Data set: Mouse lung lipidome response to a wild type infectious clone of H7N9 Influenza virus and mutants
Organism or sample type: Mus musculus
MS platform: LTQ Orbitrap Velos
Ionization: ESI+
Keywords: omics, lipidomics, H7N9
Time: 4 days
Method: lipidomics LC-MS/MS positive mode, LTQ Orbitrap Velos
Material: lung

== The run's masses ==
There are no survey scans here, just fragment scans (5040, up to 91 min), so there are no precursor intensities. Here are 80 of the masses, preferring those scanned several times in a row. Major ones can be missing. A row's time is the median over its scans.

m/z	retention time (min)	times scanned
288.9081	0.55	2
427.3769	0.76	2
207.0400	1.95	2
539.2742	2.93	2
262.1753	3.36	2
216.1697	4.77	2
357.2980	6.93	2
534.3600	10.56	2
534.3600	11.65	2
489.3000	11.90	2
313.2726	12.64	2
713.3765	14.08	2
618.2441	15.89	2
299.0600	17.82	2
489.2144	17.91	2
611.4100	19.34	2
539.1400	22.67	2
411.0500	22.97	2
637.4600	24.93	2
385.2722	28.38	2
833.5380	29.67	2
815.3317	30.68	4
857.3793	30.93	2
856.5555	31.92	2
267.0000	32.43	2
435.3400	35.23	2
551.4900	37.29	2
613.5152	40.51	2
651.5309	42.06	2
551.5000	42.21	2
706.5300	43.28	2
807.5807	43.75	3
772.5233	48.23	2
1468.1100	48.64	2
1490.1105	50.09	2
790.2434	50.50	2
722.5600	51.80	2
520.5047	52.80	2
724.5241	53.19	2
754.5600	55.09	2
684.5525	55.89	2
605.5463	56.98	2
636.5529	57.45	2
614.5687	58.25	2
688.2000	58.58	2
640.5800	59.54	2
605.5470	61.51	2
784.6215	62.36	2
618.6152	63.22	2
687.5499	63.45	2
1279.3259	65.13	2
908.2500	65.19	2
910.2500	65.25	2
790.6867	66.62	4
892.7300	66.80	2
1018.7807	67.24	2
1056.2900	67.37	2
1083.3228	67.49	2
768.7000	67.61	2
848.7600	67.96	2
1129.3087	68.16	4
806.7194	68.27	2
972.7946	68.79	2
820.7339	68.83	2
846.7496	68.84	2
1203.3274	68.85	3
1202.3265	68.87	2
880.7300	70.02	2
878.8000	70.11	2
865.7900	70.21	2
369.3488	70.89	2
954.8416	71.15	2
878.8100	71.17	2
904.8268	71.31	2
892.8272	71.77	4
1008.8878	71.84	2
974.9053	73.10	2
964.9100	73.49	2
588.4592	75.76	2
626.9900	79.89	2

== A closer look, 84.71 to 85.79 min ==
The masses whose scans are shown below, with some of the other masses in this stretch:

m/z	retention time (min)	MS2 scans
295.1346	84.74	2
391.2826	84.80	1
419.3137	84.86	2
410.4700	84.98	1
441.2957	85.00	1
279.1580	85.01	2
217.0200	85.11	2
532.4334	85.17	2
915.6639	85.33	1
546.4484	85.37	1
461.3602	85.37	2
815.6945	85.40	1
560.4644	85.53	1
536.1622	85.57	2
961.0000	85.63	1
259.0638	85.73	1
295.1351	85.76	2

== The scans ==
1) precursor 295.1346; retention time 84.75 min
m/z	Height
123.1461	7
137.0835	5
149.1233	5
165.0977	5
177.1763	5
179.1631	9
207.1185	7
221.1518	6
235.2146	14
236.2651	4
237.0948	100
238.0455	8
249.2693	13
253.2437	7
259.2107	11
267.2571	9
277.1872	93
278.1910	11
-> Likely siloxane background ion. This scan alone may not settle the call.

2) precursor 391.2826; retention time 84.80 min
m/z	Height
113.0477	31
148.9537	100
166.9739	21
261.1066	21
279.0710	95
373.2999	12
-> Best ion formula, uncertain: C24H39O4+. This scan alone may not settle the call. Much of the strong signal is not assigned to this ion.

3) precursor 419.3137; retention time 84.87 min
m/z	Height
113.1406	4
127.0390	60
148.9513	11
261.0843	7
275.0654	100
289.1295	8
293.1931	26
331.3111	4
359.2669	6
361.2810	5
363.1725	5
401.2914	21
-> Best ion formula, uncertain: C26H43O4+. This scan alone may not settle the call. Much of the strong signal is not assigned to this ion.

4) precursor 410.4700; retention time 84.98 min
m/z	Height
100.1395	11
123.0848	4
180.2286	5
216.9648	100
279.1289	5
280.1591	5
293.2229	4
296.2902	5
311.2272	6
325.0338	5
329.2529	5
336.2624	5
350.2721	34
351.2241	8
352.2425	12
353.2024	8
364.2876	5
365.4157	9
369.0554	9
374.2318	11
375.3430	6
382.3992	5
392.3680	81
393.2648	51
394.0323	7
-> Best ion formula, uncertain: C28H60N+.

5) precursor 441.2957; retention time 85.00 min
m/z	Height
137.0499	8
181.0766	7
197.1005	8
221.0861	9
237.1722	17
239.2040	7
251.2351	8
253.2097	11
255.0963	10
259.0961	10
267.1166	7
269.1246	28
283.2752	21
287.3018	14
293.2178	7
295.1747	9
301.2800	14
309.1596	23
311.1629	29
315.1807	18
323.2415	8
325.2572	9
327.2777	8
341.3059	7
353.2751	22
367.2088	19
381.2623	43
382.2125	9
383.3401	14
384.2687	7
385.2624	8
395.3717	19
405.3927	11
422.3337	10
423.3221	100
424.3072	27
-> Best ion formula, uncertain: C26H42NaO4+. Another ion of the same compound would help confirm this. Much of the strong signal is not assigned to this ion.

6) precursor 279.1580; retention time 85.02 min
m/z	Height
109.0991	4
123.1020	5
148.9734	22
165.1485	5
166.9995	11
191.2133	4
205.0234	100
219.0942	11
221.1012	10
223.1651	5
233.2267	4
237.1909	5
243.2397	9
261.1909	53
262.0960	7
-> Ion formula C16H23O4+; adduct and structure open. This scan alone may not settle the call. Much of the strong signal is not assigned to this ion.

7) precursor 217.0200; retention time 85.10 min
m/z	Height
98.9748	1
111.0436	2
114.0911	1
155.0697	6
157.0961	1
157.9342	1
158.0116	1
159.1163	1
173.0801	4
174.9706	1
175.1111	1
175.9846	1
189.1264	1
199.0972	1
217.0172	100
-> No confident match or formula.

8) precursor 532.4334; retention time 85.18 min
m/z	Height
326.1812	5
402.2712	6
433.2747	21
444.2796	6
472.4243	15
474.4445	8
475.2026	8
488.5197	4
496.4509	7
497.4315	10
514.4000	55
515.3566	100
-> Best ion formula, uncertain: C33H58NO4+. This scan alone may not settle the call.

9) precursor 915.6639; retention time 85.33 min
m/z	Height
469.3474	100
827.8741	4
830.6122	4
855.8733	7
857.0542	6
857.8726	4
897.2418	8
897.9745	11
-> Best ion formula, uncertain: C56H92NaO8+.
Peaks: 469.3474 C25H50NaO6+

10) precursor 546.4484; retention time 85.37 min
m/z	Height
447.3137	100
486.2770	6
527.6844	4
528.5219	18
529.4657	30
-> Best ion formula, uncertain: C34H60NO4+. This scan alone may not settle the call. Much of the strong signal is not assigned to this ion.

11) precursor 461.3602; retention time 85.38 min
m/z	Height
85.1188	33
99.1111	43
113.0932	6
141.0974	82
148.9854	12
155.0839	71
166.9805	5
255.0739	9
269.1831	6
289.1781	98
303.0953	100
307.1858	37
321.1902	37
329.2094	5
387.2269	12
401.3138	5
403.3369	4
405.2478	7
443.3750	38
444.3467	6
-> Ion formula C29H49O4+; adduct and structure open. This scan alone may not settle the call. Much of the strong signal is not assigned to this ion.

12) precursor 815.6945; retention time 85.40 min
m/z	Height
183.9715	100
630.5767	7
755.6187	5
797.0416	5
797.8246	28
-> Ion formula C47H96N2O6P+; adduct and structure open. This scan alone may not settle the call. Much of the strong signal is not assigned to this ion.

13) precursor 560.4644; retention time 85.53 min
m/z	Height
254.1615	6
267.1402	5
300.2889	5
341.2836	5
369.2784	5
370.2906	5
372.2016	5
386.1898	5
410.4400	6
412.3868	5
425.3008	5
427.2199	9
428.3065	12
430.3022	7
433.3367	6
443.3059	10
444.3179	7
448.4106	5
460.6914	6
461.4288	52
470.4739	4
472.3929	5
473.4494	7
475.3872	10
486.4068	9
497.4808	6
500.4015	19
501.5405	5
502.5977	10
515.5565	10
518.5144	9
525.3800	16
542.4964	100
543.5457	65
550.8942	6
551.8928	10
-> Best ion formula, uncertain: C35H62NO4+. This scan alone may not settle the call. Much of the strong signal is not assigned to this ion.

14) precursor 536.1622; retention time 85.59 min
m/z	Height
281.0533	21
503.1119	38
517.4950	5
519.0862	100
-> Likely siloxane background ion. This scan alone may not settle the call.

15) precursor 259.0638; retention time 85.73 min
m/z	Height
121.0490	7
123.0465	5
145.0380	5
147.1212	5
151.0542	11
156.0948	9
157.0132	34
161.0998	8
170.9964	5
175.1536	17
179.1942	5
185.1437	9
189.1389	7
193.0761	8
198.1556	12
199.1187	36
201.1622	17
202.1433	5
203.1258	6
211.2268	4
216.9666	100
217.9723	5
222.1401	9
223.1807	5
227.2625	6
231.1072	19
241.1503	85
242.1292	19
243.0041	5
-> By mass alone: 157.0132 C6H5O5+, 151.0542 C12H7+.

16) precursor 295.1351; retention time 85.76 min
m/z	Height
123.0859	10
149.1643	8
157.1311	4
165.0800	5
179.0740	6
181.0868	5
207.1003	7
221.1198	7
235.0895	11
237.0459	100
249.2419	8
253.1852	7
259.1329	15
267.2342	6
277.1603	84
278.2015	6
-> Likely siloxane background ion. This scan alone may not settle the call.

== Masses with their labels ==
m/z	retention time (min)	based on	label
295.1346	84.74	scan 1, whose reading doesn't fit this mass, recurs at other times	unassigned (perhaps background, or a peak's tail)
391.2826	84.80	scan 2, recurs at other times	tentatively C24H39O4+ (the spectrum may be mixed) (perhaps background, or a peak's tail)
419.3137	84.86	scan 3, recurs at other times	tentatively C26H43O4+ (the spectrum may be mixed) (perhaps background, or a peak's tail)
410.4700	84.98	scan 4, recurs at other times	tentatively C28H60N+ (perhaps background, or a peak's tail)
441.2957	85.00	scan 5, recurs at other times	tentatively C26H42NaO4+ (the spectrum may be mixed) (perhaps background, or a peak's tail)
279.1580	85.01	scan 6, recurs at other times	probably C16H23O4+ (the spectrum may be mixed) (perhaps background, or a peak's tail)
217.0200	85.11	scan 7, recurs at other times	unassigned (perhaps background, or a peak's tail)
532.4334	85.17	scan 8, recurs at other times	tentatively C33H58NO4+ (perhaps background, or a peak's tail)
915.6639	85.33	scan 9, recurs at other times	tentatively C56H92NaO8+ (perhaps background, or a peak's tail)
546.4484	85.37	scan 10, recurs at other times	tentatively C34H60NO4+ (the spectrum may be mixed) (perhaps background, or a peak's tail)
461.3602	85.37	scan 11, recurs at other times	probably C29H49O4+ (the spectrum may be mixed) (perhaps background, or a peak's tail)
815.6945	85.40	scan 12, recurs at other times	probably C47H96N2O6P+ (the spectrum may be mixed) (perhaps background, or a peak's tail)
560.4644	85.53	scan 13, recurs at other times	tentatively C35H62NO4+ (the spectrum may be mixed) (perhaps background, or a peak's tail)
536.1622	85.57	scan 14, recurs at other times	probably a siloxane background ion (perhaps background, or a peak's tail)
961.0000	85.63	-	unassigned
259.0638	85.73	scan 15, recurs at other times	unassigned (perhaps background, or a peak's tail)
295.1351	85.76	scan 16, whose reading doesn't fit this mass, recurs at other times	unassigned (perhaps background, or a peak's tail)